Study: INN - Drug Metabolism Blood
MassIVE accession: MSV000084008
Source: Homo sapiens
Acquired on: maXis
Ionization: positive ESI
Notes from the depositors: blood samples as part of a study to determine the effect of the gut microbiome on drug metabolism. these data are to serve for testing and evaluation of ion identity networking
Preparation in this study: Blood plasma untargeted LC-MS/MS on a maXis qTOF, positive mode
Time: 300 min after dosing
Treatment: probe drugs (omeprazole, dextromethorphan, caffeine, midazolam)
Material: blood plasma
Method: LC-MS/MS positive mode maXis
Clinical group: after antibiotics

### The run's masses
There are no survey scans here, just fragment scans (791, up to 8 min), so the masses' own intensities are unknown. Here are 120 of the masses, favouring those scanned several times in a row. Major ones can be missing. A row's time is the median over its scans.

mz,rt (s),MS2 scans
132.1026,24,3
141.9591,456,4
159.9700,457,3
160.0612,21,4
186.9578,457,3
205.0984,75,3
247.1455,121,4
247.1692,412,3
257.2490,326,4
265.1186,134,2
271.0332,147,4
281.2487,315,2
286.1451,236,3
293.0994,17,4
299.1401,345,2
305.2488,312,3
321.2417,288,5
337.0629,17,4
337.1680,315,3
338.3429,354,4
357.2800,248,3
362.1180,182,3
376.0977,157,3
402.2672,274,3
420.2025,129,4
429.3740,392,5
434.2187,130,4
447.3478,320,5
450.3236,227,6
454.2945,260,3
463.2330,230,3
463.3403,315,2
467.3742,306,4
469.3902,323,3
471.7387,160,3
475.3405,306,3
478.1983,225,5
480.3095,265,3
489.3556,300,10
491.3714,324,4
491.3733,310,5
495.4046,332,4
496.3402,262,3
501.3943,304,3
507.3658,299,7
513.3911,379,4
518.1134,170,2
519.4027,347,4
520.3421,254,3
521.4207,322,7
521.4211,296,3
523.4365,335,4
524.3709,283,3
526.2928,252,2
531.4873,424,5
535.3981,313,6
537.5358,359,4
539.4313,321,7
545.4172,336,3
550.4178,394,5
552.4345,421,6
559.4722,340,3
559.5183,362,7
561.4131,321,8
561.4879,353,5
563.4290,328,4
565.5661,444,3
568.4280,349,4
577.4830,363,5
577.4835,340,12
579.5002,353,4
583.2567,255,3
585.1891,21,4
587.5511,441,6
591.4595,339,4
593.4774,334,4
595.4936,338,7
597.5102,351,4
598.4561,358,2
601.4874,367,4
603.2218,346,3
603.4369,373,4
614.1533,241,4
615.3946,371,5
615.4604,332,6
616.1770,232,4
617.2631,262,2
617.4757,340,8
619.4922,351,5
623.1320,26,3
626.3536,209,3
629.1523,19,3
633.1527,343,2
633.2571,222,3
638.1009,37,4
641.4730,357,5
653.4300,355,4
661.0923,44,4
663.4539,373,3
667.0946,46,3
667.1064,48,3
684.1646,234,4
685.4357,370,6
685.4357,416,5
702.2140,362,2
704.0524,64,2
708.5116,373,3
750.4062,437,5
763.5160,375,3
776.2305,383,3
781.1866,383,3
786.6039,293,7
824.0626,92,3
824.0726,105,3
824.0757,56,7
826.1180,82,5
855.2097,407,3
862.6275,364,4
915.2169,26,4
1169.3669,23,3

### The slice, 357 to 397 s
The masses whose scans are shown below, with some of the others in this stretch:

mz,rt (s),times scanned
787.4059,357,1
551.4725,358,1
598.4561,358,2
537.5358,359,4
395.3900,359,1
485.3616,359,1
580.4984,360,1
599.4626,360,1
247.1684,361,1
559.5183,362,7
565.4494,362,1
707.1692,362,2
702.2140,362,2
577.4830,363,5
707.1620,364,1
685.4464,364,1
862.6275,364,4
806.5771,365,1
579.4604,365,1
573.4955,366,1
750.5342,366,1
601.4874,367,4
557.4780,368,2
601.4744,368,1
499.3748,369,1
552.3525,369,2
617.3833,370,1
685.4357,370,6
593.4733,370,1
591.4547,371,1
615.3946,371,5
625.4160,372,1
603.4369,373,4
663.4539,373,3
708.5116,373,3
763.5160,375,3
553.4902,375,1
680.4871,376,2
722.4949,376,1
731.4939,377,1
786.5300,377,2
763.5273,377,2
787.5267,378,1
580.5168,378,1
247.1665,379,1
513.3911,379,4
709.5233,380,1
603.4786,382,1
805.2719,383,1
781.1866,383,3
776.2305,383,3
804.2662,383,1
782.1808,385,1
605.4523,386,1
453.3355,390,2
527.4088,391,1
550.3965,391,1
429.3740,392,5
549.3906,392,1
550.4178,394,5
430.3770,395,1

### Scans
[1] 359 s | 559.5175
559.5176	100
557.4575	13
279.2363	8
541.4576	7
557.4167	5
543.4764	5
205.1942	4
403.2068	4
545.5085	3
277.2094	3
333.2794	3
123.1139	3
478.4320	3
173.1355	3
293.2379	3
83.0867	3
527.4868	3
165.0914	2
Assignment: Composition C34H68N2NaO2+; not identified further. This ion alone may not settle the call.

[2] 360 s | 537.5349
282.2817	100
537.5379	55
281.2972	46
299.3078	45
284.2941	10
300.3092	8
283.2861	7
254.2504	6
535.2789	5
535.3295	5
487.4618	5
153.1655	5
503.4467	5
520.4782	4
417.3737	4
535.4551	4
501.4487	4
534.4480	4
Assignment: [M+H]+ of C34H68N2O2; a weak lead is N-[2-(hexadecanoylamino)ethyl]hexadecanamide, CCCCCCCCCCCCCCCC(=O)NCCNC(=O)CCCCCCCCCCCCCCC or something close to it. Likely class: Fatty Acyls.
Peaks: 537.5379 = precursor | 299.3078 = C18H39N2O+ | 284.2941 = C18H38NO+ | 282.2817 = C18H36NO+ | 281.2972 = C18H37N2+ | 254.2504 = C16H32NO+ | 153.1655 = C11H21+

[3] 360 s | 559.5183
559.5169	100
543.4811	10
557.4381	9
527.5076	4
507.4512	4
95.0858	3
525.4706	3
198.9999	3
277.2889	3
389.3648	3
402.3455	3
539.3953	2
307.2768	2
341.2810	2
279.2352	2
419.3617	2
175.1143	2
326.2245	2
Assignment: Elutes with scan 2, and together they fit one molecule, C34H68N2O2, as [M+H]+ there and [M+Na]+ here. [M+Na]+ of C34H68N2O2; a weak lead is N-[2-(hexadecanoylamino)ethyl]hexadecanamide, CCCCCCCCCCCCCCCC(=O)NCCNC(=O)CCCCCCCCCCCCCCC or something close to it. Likely class: Fatty Acyls. This ion alone may not settle the call.
Peaks: 559.5169 = precursor | 543.4811 = C33H64N2NaO2+ loss of CH4 | 419.3617 = C24H48N2NaO2+ | 307.2768 = C19H35N2O+ | 279.2352 = C18H31O2+ | 95.0858 = C7H11+

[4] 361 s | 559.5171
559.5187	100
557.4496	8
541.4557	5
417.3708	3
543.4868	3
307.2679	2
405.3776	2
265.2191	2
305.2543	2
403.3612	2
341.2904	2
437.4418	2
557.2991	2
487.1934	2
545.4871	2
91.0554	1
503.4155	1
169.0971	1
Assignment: Elutes with scan 2, and the two masses fit one molecule, C34H68N2O2, as [M+H]+ there and [M+Na]+ here. That would make the ion C34H68N2NaO2+.

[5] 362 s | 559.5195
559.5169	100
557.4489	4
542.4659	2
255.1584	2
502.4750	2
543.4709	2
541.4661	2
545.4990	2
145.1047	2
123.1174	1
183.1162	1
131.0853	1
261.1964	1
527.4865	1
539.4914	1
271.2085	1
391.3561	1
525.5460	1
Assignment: Appears at about the same time as scan 2, and the two masses fit one molecule, C34H68N2O2, as [M+H]+ there and [M+Na]+ here. That would make the ion C34H68N2NaO2+.

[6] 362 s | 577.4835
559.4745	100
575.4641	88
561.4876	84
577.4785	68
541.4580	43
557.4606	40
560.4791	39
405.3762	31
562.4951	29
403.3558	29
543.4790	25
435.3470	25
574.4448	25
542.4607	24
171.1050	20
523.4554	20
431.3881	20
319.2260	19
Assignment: Ion formula probably C36H65O5+.

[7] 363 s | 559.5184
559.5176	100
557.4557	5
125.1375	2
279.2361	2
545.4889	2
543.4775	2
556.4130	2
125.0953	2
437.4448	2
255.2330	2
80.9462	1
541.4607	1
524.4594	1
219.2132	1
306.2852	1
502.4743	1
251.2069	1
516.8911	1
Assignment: Elutes with scan 2, and together they fit one molecule, C34H68N2O2, as [M+H]+ there and [M+Na]+ here. That would make the ion C34H68N2NaO2+.

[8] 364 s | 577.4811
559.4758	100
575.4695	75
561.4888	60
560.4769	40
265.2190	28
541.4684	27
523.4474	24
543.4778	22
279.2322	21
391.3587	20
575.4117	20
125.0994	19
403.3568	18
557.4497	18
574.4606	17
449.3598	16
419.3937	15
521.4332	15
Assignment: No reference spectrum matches. Ranked ion formulas (unconfirmed): C36H65O5+, score 0.50. The first would be C36H64O5 as [M+H]+. Under C36H65O5+: peaks explained: 559.4758 C36H63O4+, 541.4684 C36H61O3+, 523.4474 C36H59O2+, 449.3598 C28H49O4+, 419.3937 C28H51O2+, 403.3568 C27H47O2+, 391.3587 C26H47O2+, 279.2322 C18H31O2+, 265.2190 C17H29O2+. Mass differences fit H2O to 559.4758, 3 H2O to 523.4474.

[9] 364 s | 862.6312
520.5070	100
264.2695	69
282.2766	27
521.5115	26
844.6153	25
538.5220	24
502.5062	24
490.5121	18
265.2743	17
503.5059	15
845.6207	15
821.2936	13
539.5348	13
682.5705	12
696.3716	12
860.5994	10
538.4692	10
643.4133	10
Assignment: Likely the lipid Hex2Cer 34:1;O2 (C46H87NO13, [M+H]+).
Peaks: 844.6153 = C46H86NO12+ loss of H2O | 539.5348 = C35H71O3+ | 538.5220 = C34H68NO3+ | 520.5070 = C34H66NO2+ | 282.2766 = C18H36NO+ | 264.2695 = C18H34N+

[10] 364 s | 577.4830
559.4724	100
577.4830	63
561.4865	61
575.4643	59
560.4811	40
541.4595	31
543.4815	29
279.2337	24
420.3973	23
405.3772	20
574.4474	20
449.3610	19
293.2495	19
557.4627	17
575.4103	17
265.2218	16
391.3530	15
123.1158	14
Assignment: Ion formula probably C36H65O5+.
Peaks: 577.4830 = precursor | 559.4724 = C36H63O4+ loss of H2O | 541.4595 = C36H61O3+ loss of 2 H2O | 449.3610 = C28H49O4+ | 405.3772 = C27H49O2+ | 293.2495 = C19H33O2+ | 279.2337 = C18H31O2+ | 123.1158 = C9H15+

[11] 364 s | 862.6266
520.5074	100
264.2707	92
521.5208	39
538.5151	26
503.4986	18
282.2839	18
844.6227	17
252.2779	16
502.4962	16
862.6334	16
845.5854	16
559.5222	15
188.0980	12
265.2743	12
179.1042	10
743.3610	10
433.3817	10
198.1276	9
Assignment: Likely the lipid Hex2Cer 34:1;O2 (C46H87NO13, [M+H]+).
Peaks: 862.6334 = precursor | 844.6227 = C46H86NO12+ loss of H2O | 538.5151 = C34H68NO3+ | 520.5074 = C34H66NO2+ | 502.4962 = C34H64NO+ | 433.3817 = C32H49+ | 264.2707 = C18H34N+ | 198.1276 = C14H16N+

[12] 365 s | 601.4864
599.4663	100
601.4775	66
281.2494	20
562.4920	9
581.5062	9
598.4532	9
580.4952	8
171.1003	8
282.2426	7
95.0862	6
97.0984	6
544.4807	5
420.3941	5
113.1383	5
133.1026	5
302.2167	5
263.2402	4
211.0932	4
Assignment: Ion formula probably C38H65O5+. A better scan would help confirm this.

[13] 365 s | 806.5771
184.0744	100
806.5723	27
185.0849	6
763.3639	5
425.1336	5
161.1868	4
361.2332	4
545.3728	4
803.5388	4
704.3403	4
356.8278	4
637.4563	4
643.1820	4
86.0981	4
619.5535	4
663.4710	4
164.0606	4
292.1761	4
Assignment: C46H81NO8P+; most likely C46H80NO8P as [M+H]+. No structure assigned. Likely class: Glycerophospholipids. A better scan would help confirm this.
Peaks: 806.5723 = precursor | 545.3728 = C33H54O4P+

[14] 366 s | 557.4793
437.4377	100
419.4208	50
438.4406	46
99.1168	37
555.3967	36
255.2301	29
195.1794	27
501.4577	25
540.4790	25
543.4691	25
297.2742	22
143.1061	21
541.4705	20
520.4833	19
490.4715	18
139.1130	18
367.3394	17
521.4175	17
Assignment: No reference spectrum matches. Ranked ion formulas (unconfirmed): C33H65O6+, score 0.55. The first would be C33H64O6 as [M+H]+. Under C33H65O6+: fragment formulas: 543.4691 C32H63O6+, 501.4577 C30H61O5+, 437.4377 C29H57O2+, 419.4208 C29H55O+, 255.2301 C16H31O2+, 143.1061 C8H15O2+, 139.1130 C9H15O+, 99.1168 C7H15+.

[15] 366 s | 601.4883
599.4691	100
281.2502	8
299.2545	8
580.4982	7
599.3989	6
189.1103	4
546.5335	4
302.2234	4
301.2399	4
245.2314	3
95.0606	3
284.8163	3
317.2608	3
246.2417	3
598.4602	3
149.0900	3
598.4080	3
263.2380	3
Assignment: Ion formula probably C38H65O5+. A better scan would help confirm this.

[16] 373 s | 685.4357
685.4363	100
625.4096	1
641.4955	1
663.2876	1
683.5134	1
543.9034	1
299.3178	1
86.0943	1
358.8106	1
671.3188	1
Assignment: Composition C42H63NaO4P+; not identified further. This ion alone may not settle the call.

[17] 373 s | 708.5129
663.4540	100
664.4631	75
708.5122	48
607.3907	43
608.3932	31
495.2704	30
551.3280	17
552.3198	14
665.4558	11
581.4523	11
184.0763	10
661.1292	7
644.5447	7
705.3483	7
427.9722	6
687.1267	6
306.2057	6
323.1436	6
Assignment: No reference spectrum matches. Ranked ion formulas (unconfirmed): C37H75NO9P+, score 0.13. Mass differences fit C2H7N to 663.4540.

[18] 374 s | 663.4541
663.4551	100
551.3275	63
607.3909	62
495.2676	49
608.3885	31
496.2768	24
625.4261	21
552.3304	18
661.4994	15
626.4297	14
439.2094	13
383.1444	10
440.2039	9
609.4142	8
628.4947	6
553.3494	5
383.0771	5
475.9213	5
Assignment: [M+H]+ of C42H63O4P; best candidate, uncertain: Tris(2,4-di-tert-butylphenyl)phosphate, CC(C)(C)c1ccc(OP(=O)(Oc2ccc(C(C)(C)C)cc2C(C)(C)C)Oc2ccc(C(C)(C)C)cc2C(C)(C)C)c(C(C)(C)C)c1. Likely class: Organic phosphoric acids and derivatives.
Peaks: 663.4551 = precursor | 609.4142 = C38H58O4P+ loss of C4H6 | 607.3909 = C38H56O4P+ loss of C4H8 | 553.3494 = C34H50O4P+ | 551.3275 = C34H48O4P+ | 495.2676 = C30H40O4P+ | 383.1444 = C22H24O4P+
Ranked candidates for C42H63O4P [M+H]+: Tris(2,4-di-tert-butylphenyl)phosphate, CC(C)(C)c1ccc(OP(=O)(Oc2ccc(C(C)(C)C)cc2C(C)(C)C)Oc2ccc(C(C)(C)C)cc2C(C)(C)C)c(C(C)(C)C)c1 0.63 | none of these 0.37

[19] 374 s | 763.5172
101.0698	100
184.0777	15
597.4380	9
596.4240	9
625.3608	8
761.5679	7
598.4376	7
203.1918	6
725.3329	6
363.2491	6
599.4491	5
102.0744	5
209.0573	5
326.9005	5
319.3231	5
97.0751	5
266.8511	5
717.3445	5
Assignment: Ion formula probably C42H77NaO8P+. This ion alone may not settle the call. Some main peaks are unassigned, so the spectrum may be mixed.

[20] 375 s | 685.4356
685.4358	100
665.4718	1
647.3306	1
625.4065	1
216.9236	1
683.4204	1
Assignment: Elutes with scan 18, and the two masses fit one molecule, C42H63O4P, as [M+H]+ there and [M+Na]+ here. The ion is then C42H63NaO4P+.

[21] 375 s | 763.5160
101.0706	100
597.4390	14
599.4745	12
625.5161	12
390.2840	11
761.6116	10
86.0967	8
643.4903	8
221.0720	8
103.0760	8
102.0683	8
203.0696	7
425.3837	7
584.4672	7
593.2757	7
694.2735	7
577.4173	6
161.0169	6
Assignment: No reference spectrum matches. Formula: undetermined. Fragments with one fitting formula: 101.0706 C4H9N2O+, 86.0967 C5H12N+.

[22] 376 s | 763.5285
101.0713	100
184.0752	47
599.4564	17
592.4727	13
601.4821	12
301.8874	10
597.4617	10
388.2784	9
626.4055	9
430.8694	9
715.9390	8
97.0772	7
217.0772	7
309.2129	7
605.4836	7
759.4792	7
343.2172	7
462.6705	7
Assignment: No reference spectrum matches. Formula: undetermined. Mass differences fit C6H10O5 to 601.4821. Fragments with one fitting formula: 101.0713 C4H9N2O+, 97.0772 C5H9N2+.

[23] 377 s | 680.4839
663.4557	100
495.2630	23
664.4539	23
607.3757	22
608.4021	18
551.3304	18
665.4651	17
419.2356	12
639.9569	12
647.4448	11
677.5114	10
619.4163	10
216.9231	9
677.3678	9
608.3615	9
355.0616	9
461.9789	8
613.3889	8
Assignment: Ion formula probably C42H67NO4P+. A better scan would help confirm this.
Peaks: 664.4539 = C41H63NO4P+ loss of CH4 | 663.4557 = C42H64O4P+ loss of NH3 | 551.3304 = C34H48O4P+ | 495.2630 = C30H40O4P+ | 419.2356 = C24H36O4P+

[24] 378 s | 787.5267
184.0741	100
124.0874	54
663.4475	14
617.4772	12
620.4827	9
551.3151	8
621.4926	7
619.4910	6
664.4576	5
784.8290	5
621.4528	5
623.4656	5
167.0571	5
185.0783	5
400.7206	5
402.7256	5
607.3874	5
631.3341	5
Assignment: Ion formula probably C42H77NO10P+. The selected precursor is its M+1 isotope peak.

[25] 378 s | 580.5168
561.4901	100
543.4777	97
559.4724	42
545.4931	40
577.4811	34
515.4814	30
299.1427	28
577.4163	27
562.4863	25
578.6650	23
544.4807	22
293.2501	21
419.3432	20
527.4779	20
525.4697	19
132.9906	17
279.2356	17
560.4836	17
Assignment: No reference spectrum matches. Formula: undetermined.

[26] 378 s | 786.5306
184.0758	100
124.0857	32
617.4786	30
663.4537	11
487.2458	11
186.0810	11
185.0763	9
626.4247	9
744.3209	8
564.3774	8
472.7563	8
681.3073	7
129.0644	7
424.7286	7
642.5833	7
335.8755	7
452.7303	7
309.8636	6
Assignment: Ion formula probably C42H77NO10P+. A better scan would help confirm this.
Peaks: 617.4786 = C38H65O6+ | 487.2458 = C24H40O8P+

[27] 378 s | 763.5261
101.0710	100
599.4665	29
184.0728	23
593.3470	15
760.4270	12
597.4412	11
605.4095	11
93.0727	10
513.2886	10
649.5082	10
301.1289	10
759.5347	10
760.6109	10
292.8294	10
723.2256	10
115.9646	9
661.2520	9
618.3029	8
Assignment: Ion formula probably C42H77NaO8P+. This ion alone may not settle the call. Some main peaks are unassigned, so the spectrum may be mixed.

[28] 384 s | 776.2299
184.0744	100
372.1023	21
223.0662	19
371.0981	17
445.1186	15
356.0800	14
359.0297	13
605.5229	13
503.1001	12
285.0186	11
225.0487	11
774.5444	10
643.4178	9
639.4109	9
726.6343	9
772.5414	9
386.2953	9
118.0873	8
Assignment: Reads as siloxane background ion. A better scan would help confirm this.

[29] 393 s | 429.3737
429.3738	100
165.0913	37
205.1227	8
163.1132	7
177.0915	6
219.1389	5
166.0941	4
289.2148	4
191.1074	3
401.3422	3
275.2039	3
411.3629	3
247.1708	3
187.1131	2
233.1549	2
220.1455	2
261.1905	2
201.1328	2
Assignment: Composition C29H49O2+; not identified further. Likely class: Prenol lipids.
Peaks: 429.3738 = precursor | 411.3629 = C29H47O+ loss of H2O | 401.3422 = C27H45O2+ loss of C2H4 | 289.2148 = C19H29O2+ | 275.2039 = C18H27O2+ | 247.1708 = C16H23O2+ | 233.1549 = C15H21O2+ | 219.1389 = C14H19O2+ | 205.1227 = C13H17O2+ | 191.1074 = C12H15O2+ | 187.1131 = C13H15O+ | 177.0915 = C11H13O2+ | 165.0913 = C10H13O2+ | 163.1132 = C11H15O+

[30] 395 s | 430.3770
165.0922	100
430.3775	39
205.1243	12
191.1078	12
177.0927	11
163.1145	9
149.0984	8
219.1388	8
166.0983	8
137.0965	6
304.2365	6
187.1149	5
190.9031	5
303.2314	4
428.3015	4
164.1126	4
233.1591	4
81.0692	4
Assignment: Composition C29H49O2+; not identified further. The selected precursor is its M+1 isotope peak.

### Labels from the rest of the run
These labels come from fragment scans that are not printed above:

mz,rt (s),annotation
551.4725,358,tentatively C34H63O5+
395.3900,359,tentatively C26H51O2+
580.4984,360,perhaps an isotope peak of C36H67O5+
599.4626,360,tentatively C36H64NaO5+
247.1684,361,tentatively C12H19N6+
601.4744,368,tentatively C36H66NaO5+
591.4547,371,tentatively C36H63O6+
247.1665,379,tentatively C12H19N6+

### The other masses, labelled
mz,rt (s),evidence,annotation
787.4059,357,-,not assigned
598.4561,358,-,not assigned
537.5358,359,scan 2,"tentatively N-[2-(hexadecanoylamino)ethyl]hexadecanamide or an isomer, C34H68N2O2 [M+H]+, usually a lab contaminant"
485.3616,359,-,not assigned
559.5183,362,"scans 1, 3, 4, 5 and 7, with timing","probably [M+Na]+ of the molecule that gives 537.5358 (tentatively N-[2-(hexadecanoylamino)ethyl]hexadecanamide or an isomer), usually a lab contaminant"
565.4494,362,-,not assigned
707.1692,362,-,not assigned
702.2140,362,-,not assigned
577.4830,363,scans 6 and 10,tentatively C36H65O5+
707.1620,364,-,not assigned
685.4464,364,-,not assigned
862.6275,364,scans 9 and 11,"likely Hex2Cer 34:1;O2, C46H87NO13 [M+H]+"
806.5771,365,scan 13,probably C46H80NO8P [M+H]+
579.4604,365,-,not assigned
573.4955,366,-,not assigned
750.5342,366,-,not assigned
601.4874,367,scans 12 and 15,tentatively C38H65O5+
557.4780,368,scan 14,not assigned
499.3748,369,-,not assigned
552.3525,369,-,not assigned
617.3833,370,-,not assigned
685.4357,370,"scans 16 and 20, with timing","probably [M+Na]+ of the molecule that gives 663.4539 (tentatively Tris(2,4-di-tert-butylphenyl)phosphate), usually a lab contaminant"
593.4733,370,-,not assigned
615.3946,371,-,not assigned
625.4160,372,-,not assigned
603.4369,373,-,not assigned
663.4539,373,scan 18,"tentatively Tris(2,4-di-tert-butylphenyl)phosphate, C42H63O4P [M+H]+, usually a lab contaminant"
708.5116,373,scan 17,not assigned
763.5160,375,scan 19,tentatively C42H77NaO8P+ (the spectrum may be mixed)
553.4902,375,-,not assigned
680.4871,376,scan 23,tentatively C42H67NO4P+
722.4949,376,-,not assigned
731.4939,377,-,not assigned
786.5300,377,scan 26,tentatively C42H77NO10P+
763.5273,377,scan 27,tentatively C42H77NaO8P+ (the spectrum may be mixed)
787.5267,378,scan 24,perhaps an isotope peak of C42H77NO10P+
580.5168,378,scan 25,not assigned
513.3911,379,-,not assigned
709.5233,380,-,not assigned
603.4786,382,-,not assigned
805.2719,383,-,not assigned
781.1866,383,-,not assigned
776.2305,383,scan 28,probably a siloxane background ion
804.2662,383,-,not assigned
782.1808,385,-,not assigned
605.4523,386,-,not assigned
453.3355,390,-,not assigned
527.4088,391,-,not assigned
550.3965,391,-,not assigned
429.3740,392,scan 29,C29H49O2+
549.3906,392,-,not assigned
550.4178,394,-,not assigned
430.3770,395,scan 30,perhaps an isotope peak of C29H49O2+

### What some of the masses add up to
- At 359 s, 2 masses probably come from one molecule, tentatively N-[2-(hexadecanoylamino)ethyl]hexadecanamide or an isomer (C34H68N2O2), usually a lab contaminant: 537.5358 [M+H]+ and 559.5183 [M+Na]+.
- At 373 s, 2 masses probably come from one molecule, tentatively Tris(2,4-di-tert-butylphenyl)phosphate (C42H63O4P), usually a lab contaminant: 663.4539 [M+H]+ and 685.4357 [M+Na]+.